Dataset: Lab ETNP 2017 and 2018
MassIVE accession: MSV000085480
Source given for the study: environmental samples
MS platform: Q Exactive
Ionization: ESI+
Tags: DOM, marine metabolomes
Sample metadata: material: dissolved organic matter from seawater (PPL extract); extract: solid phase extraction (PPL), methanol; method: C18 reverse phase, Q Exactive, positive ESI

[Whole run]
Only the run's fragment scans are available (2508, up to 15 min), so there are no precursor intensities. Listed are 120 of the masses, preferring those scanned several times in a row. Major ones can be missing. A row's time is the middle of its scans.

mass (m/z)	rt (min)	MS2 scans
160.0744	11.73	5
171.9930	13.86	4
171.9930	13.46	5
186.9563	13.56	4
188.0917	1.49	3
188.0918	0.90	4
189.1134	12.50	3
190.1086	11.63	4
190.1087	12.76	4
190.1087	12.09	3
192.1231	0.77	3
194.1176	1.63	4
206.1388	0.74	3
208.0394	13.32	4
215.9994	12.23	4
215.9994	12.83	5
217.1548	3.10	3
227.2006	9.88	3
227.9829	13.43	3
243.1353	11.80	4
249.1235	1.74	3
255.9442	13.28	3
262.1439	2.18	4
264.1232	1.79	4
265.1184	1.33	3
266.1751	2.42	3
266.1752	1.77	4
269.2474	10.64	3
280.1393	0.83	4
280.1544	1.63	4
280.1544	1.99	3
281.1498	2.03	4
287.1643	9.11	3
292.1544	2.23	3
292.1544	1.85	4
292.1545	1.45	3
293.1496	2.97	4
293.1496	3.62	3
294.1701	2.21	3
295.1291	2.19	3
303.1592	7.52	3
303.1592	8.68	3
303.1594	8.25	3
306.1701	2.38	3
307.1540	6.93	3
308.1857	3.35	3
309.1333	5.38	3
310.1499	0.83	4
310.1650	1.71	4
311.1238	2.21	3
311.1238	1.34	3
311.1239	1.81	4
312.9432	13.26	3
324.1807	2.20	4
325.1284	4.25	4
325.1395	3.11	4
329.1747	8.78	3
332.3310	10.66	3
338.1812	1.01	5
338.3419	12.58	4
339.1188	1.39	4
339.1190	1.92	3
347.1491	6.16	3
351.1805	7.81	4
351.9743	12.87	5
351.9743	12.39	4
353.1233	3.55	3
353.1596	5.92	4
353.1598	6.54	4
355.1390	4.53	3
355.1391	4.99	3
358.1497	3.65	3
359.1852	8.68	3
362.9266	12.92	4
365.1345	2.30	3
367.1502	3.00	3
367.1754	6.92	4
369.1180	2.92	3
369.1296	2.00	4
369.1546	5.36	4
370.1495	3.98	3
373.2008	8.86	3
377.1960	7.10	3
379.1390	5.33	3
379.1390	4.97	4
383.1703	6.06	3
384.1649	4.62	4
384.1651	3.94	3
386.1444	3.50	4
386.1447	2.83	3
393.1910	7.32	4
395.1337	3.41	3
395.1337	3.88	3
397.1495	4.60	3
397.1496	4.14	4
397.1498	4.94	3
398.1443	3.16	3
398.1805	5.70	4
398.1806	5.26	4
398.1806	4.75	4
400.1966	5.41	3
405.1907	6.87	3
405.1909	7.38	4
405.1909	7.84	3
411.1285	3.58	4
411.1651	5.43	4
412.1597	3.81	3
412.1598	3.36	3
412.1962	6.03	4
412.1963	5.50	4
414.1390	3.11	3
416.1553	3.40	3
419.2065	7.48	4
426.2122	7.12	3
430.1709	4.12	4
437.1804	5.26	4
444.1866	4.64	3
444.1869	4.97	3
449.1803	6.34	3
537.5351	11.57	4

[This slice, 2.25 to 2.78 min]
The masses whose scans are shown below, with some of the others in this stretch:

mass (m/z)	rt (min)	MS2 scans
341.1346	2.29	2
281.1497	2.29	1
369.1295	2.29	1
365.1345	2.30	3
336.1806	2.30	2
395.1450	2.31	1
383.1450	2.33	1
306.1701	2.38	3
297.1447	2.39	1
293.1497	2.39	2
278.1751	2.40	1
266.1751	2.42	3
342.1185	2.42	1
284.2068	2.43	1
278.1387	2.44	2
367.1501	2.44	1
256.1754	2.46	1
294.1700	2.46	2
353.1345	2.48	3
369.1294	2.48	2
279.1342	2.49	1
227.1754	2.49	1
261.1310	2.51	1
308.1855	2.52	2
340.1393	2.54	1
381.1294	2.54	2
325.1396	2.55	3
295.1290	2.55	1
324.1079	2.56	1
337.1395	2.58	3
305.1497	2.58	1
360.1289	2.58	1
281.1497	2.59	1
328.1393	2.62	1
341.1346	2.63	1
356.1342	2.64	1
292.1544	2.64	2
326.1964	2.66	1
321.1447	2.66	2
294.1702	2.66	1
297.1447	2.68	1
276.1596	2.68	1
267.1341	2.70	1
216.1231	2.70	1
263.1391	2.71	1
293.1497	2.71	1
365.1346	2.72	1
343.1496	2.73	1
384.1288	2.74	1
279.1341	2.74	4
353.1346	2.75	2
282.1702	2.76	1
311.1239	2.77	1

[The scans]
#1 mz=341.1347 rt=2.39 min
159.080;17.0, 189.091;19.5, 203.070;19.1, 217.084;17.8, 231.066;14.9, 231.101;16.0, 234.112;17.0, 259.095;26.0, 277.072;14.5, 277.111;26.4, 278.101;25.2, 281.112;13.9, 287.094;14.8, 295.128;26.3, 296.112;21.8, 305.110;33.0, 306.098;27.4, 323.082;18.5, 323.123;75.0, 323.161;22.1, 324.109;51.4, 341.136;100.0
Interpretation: The ion is C15H21N2O7+.
Assigned peaks:
  159.080: C11H11O+
  189.091: C12H13O2+
  203.070: C12H11O3+
  231.066: C13H11O4+
  231.101: C14H15O3+
  234.112: C13H16NO3+
  277.072: C14H13O6+
  324.109: C15H18NO7+ (NH3 lost)
  341.136: precursor

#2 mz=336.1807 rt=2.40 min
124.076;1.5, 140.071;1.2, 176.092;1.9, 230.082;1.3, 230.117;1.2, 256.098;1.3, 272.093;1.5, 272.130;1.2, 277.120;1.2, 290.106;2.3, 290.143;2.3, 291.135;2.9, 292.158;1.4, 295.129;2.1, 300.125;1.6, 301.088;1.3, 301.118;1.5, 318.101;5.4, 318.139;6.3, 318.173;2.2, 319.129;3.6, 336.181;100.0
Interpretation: Ion formula probably C18H26NO5+. A better scan would help confirm this.

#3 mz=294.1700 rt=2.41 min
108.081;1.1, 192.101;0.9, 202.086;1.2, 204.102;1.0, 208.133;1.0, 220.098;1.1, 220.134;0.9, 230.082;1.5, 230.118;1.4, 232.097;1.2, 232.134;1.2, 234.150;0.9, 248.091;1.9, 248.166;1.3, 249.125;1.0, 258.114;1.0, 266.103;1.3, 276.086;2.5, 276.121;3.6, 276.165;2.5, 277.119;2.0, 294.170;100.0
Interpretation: Ion formula probably C16H24NO4+.

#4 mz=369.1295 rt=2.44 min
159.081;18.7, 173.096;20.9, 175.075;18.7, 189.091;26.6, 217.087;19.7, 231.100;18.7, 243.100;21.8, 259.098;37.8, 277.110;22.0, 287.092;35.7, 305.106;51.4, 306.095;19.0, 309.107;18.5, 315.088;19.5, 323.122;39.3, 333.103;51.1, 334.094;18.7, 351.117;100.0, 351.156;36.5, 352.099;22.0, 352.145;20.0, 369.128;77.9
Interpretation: Not annotated.

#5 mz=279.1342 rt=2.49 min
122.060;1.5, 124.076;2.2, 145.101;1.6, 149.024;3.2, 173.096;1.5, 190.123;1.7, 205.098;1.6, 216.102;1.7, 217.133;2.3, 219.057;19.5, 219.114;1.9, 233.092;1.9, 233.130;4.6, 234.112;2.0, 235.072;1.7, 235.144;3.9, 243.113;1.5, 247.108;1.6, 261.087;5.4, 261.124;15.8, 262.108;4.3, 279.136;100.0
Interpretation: The ion is C14H19N2O4+. A better scan would help confirm this.
Assigned peaks:
  122.060: C7H8NO+
  124.076: C7H10NO+
  145.101: C11H13+
  149.024: C8H5O3+
  173.096: C12H13O+
  190.123: C12H16NO+ (C2H3NO3 lost)
  205.098: C11H13N2O2+ (C3H6O2 lost)
  216.102: C13H14NO2+ (CH5NO2 lost)
  217.133: C13H17N2O+ (CH2O3 lost)
  219.114: C12H15N2O2+ (C2H4O2 lost)
  233.092: C12H13N2O3+ (C2H6O lost)
  234.112: C13H16NO3+ (CH3NO lost)
  235.072: C11H11N2O4+ (C3H8 lost)
  235.144: C13H19N2O2+ (CO2 lost)
  243.113: C14H15N2O2+ (2 H2O lost)
  247.108: C13H15N2O3+ (CH4O lost)
  261.124: C14H17N2O3+ (H2O lost)
  262.108: C14H16NO4+ (NH3 lost)
  279.136: precursor

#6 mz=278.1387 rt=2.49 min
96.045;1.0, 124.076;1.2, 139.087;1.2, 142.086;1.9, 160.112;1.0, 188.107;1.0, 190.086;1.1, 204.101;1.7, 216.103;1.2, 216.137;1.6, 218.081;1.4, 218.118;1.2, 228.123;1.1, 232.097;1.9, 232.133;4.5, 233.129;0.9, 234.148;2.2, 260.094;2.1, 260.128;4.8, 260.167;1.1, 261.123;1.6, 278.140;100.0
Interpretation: Likely formula C15H19NO4 ([M+H]+, ion C15H20NO4+).
Assigned peaks:
  96.045: C5H6NO+
  124.076: C7H10NO+
  142.086: C7H12NO2+
  160.112: C11H14N+
  188.107: C12H14NO+ (C3H6O3 lost)
  190.086: C11H12NO2+ (C4H8O2 lost)
  204.101: C12H14NO2+ (C3H6O2 lost)
  216.103: C13H14NO2+ (C2H6O2 lost)
  218.081: C12H12NO3+ (C3H8O lost)
  218.118: C13H16NO2+ (C2H4O2 lost)
  228.123: C11H18NO4+ (C4H2 lost)
  232.097: C13H14NO3+ (C2H6O lost)
  232.133: C14H18NO2+ (CH2O2 lost)
  234.148: C14H20NO2+ (CO2 lost)
  260.128: C15H18NO3+ (H2O lost)
  278.140: precursor

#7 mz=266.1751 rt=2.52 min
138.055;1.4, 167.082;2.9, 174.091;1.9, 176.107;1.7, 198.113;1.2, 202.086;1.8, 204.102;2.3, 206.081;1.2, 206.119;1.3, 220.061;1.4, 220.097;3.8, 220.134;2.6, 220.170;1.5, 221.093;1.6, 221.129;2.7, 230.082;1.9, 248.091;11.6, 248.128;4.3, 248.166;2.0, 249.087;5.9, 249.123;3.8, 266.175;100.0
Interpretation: The ion is C15H24NO3+.

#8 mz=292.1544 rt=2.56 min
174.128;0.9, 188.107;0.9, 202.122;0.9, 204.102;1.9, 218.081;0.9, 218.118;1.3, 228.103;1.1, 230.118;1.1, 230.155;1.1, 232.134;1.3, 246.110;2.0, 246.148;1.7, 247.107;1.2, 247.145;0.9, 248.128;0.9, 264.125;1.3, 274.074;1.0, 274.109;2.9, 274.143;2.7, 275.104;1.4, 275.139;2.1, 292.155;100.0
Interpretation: Likely formula C16H21NO4 ([M+H]+, ion C16H22NO4+).
Chance of each structure for C16H21NO4 [M+H]+:
  4-cyano-4-(3,4-dimethoxyphenyl)-5-methylhexanoic acid, COc1ccc(C(C#N)(CCC(=O)O)C(C)C)cc1OC, p=0.13
  other, p=0.87
Assigned peaks:
  174.128: C12H16N+
  188.107: C12H14NO+
  204.102: C12H14NO2+ (C4H8O2 lost)
  218.081: C12H12NO3+ (C4H10O lost)
  218.118: C13H16NO2+ (C3H6O2 lost)
  228.103: C14H14NO2+
  230.118: C14H16NO2+ (C2H6O2 lost)
  232.134: C14H18NO2+ (C2H4O2 lost)
  246.148: C15H20NO2+ (CH2O2 lost)
  248.128: C14H18NO3+ (C2H4O lost)
  274.143: C16H20NO3+ (H2O lost)
  292.155: precursor

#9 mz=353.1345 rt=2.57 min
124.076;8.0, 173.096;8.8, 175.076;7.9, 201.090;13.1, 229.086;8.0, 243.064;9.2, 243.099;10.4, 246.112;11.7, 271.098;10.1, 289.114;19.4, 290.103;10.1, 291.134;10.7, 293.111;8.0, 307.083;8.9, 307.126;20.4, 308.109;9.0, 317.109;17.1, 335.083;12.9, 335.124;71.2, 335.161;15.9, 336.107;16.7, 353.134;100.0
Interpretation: Ion formula probably C16H21N2O7+.
Assigned peaks:
  124.076: C7H10NO+
  173.096: C12H13O+
  175.076: C11H11O2+
  201.090: C13H13O2+
  229.086: C14H13O3+
  246.112: C14H16NO3+
  290.103: C15H16NO5+ (CH5NO2 lost)
  291.134: C15H19N2O4+ (CH2O3 lost)
  335.124: C16H19N2O6+ (H2O lost)
  336.107: C16H18NO7+ (NH3 lost)
  353.134: precursor

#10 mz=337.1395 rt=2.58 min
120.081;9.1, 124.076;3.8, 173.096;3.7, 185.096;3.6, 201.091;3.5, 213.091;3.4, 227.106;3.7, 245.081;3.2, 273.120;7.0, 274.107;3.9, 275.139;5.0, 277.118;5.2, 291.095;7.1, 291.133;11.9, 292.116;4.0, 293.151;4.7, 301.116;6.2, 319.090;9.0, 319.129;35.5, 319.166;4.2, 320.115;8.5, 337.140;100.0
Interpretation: Ion formula probably C16H21N2O6+.
Assigned peaks:
  120.081: C8H10N+
  124.076: C7H10NO+
  173.096: C12H13O+
  185.096: C13H13O+
  201.091: C13H13O2+
  213.091: C14H13O2+
  227.106: C15H15O2+
  245.081: C14H13O4+ (C2H8N2O2 lost)
  273.120: C12H19NO6+•
  274.107: C15H16NO4+ (CH5NO2 lost)
  275.139: C15H19N2O3+ (CH2O3 lost)
  277.118: C14H17N2O4+ (C2H4O2 lost)
  291.133: C15H19N2O4+ (CH2O2 lost)
  293.151: C15H21N2O4+ (CO2 lost)
  319.129: C16H19N2O5+ (H2O lost)
  337.140: precursor

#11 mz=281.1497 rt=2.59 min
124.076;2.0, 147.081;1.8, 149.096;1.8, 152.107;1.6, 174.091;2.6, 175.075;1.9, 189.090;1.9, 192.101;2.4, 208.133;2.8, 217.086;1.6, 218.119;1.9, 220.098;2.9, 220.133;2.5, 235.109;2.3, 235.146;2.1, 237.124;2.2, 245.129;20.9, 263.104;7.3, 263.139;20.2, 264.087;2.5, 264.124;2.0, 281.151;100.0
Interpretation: The ion is C14H21N2O4+. A better scan would help confirm this.
Assigned peaks:
  124.076: C7H10NO+
  147.081: C10H11O+
  149.096: C10H13O+
  152.107: C9H14NO+
  174.091: C11H12NO+
  175.075: C11H11O2+
  192.101: C11H14NO2+ (C3H7NO2 lost)
  208.133: C12H18NO2+ (C2H3NO2 lost)
  217.086: C13H13O3+
  218.119: C13H16NO2+ (CH5NO2 lost)
  220.098: C12H14NO3+ (C2H7NO lost)
  220.133: C13H18NO2+ (CH3NO2 lost)
  235.109: C12H15N2O3+ (C2H6O lost)
  237.124: C12H17N2O3+ (C2H4O lost)
  245.129: C14H17N2O2+ (2 H2O lost)
  263.139: C14H19N2O3+ (H2O lost)
  264.124: C14H18NO4+ (NH3 lost)
  281.151: precursor

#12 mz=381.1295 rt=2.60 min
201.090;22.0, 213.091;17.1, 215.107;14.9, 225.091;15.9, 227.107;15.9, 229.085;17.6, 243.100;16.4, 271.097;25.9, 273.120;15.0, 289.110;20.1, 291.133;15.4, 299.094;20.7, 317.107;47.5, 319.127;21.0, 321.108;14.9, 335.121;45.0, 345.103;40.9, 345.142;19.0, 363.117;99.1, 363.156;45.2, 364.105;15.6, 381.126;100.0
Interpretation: Neutral losses: C2H4O2 to 321.108.

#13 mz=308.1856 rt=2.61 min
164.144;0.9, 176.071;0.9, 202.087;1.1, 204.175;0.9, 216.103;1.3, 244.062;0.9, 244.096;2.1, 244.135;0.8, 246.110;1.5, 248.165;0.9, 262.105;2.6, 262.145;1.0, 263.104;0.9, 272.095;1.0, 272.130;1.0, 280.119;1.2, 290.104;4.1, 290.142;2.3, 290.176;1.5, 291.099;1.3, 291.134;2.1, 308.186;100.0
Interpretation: Likely formula C17H25NO4 ([M+H]+, ion C17H26NO4+).

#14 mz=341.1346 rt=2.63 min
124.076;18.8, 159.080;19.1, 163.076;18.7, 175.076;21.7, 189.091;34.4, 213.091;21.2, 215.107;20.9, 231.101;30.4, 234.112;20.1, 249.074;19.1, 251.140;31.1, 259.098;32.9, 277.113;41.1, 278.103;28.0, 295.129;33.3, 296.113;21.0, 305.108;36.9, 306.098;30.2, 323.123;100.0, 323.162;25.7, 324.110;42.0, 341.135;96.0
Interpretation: The ion is C15H21N2O7+. A better scan would help confirm this.
Assigned peaks:
  124.076: C7H10NO+
  159.080: C11H11O+
  163.076: C10H11O2+
  175.076: C11H11O2+
  189.091: C12H13O2+
  213.091: C14H13O2+
  215.107: C14H15O2+
  231.101: C14H15O3+
  234.112: C13H16NO3+
  251.140: C13H19N2O3+ (C2H2O4 lost)
  278.103: C14H16NO5+ (CH5NO2 lost)
  295.129: C14H19N2O5+ (CH2O2 lost)
  296.113: C14H18NO6+ (CH3NO lost)
  306.098: C15H16NO6+ (H2O + NH3 lost)
  341.135: precursor

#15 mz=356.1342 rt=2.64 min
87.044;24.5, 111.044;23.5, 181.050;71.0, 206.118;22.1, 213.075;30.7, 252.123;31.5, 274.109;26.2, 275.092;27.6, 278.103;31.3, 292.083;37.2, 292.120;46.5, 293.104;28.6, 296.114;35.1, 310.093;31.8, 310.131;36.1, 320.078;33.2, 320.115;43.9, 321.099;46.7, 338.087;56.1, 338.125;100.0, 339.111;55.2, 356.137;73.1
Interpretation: The ion is C16H22NO8+. A better scan would help confirm this.

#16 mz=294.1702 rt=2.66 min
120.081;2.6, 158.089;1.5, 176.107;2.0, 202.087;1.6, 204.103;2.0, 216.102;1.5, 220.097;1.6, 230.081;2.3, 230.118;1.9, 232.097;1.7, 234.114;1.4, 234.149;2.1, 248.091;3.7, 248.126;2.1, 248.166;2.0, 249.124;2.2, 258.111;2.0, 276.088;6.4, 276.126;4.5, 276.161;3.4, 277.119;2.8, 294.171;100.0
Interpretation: Ion formula probably C16H24NO4+.

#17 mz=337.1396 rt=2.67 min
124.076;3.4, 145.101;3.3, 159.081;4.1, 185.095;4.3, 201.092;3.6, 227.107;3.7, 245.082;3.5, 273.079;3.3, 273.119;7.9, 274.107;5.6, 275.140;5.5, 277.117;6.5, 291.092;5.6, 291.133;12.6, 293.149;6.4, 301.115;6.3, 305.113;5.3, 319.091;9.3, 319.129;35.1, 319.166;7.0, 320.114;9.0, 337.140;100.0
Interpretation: Ion formula probably C16H21N2O6+.
Assigned peaks:
  124.076: C7H10NO+
  145.101: C11H13+
  159.081: C11H11O+
  185.095: C13H13O+
  201.092: C13H13O2+
  227.107: C15H15O2+
  274.107: C15H16NO4+ (CH5NO2 lost)
  275.140: C15H19N2O3+ (CH2O3 lost)
  293.149: C15H21N2O4+ (CO2 lost)
  305.113: C15H17N2O5+ (CH4O lost)
  319.129: C16H19N2O5+ (H2O lost)
  337.140: precursor

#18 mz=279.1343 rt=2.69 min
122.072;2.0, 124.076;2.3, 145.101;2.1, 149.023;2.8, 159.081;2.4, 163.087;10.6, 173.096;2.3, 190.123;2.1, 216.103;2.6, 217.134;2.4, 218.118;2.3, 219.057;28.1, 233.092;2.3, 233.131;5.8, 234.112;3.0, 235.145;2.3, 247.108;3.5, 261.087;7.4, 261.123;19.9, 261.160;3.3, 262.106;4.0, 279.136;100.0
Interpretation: Neutral losses: H2O to 261.123, CH4O to 247.108, CH3NO to 234.112. Small ions: 145.101 C11H13+, 124.076 C7H10NO+, 122.072 C6H8N3+.

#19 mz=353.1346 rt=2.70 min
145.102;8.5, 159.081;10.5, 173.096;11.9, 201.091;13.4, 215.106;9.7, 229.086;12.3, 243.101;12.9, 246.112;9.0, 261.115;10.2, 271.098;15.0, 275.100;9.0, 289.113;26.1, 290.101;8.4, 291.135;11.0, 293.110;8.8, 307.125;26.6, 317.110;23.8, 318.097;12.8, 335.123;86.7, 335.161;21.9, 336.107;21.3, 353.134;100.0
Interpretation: Ion formula probably C16H21N2O7+.
Assigned peaks:
  145.102: C11H13+
  159.081: C11H11O+
  173.096: C12H13O+
  201.091: C13H13O2+
  215.106: C14H15O2+
  229.086: C14H13O3+
  246.112: C14H16NO3+
  275.100: C11H17NO7+•
  291.135: C15H19N2O4+ (CH2O3 lost)
  318.097: C16H16NO6+ (H2O + NH3 lost)
  335.123: C16H19N2O6+ (H2O lost)
  353.134: precursor

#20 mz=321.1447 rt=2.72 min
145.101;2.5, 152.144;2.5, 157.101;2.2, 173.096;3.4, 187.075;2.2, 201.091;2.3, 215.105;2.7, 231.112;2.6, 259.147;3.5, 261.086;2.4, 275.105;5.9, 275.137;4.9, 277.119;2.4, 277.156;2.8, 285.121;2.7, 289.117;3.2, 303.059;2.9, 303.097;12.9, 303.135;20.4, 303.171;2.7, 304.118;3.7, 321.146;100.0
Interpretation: The ion is C16H21N2O5+. A better scan would help confirm this.

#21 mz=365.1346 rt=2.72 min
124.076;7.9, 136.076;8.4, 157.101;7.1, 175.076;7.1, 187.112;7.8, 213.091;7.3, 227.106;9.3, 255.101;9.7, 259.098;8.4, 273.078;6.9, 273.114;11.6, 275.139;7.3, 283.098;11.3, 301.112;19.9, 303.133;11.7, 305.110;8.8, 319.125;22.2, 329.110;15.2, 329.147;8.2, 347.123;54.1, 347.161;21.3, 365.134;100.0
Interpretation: Ion formula probably C17H21N2O7+. A better scan would help confirm this.

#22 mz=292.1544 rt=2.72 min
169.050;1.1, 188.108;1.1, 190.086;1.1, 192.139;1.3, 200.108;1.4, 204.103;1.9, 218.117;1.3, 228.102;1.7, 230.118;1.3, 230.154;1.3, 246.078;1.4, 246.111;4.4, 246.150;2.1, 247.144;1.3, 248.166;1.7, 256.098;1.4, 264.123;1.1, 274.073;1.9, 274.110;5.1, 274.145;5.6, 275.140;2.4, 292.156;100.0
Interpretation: Likely formula C16H21NO4 ([M+H]+, ion C16H22NO4+).

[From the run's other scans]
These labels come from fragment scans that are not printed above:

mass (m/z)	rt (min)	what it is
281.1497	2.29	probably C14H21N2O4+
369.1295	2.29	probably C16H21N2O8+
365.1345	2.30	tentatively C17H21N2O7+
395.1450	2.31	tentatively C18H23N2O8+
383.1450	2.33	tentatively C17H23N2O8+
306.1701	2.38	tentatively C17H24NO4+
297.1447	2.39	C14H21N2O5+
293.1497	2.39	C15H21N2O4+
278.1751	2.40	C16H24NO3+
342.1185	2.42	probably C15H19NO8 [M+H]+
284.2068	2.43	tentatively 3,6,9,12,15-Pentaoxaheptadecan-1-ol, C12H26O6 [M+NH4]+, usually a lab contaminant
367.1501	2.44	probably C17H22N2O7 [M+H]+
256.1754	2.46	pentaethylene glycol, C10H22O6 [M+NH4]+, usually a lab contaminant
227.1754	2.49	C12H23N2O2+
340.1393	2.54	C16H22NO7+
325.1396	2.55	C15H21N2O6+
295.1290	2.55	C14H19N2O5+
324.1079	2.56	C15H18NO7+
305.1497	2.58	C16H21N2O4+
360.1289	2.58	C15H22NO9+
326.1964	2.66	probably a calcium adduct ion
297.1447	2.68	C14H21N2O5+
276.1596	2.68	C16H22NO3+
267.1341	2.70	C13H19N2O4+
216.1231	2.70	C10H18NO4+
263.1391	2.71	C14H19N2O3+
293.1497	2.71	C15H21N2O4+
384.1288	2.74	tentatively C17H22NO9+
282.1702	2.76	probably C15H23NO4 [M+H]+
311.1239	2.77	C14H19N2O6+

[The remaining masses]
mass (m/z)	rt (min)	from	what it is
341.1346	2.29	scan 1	C15H21N2O7+
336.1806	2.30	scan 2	tentatively C18H26NO5+
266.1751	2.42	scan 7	probably C15H24NO3+
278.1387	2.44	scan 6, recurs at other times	probably C15H19NO4 [M+H]+ (perhaps background, or a peak's tail)
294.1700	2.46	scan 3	tentatively C16H24NO4+
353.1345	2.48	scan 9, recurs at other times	tentatively C16H21N2O7+ (perhaps background, or a peak's tail)
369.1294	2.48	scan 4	not assigned
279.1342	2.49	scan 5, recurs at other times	probably C14H19N2O4+ (perhaps background, or a peak's tail)
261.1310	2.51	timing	probably [M+Na]+ of the molecule that gives 256.1754 (pentaethylene glycol), usually a lab contaminant
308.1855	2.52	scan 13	probably C17H25NO4 [M+H]+
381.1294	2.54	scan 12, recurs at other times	not assigned (perhaps background, or a peak's tail)
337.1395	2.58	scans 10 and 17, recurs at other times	tentatively C16H21N2O6+ (perhaps background, or a peak's tail)
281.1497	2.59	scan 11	probably C14H21N2O4+
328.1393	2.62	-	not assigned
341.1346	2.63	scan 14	probably C15H21N2O7+
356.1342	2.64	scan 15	probably C16H22NO8+
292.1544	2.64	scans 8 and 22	probably C16H21NO4 [M+H]+
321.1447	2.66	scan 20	probably C16H21N2O5+
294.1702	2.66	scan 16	tentatively C16H24NO4+
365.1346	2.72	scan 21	tentatively C17H21N2O7+
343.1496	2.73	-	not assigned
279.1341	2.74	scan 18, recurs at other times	not assigned (perhaps background, or a peak's tail)
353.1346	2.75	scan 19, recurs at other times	tentatively C16H21N2O7+ (perhaps background, or a peak's tail)

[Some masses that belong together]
- At 2.46 min, 2 masses probably come from one molecule, pentaethylene glycol (C10H22O6), usually a lab contaminant: 256.1754 [M+NH4]+ and 261.1310 [M+Na]+.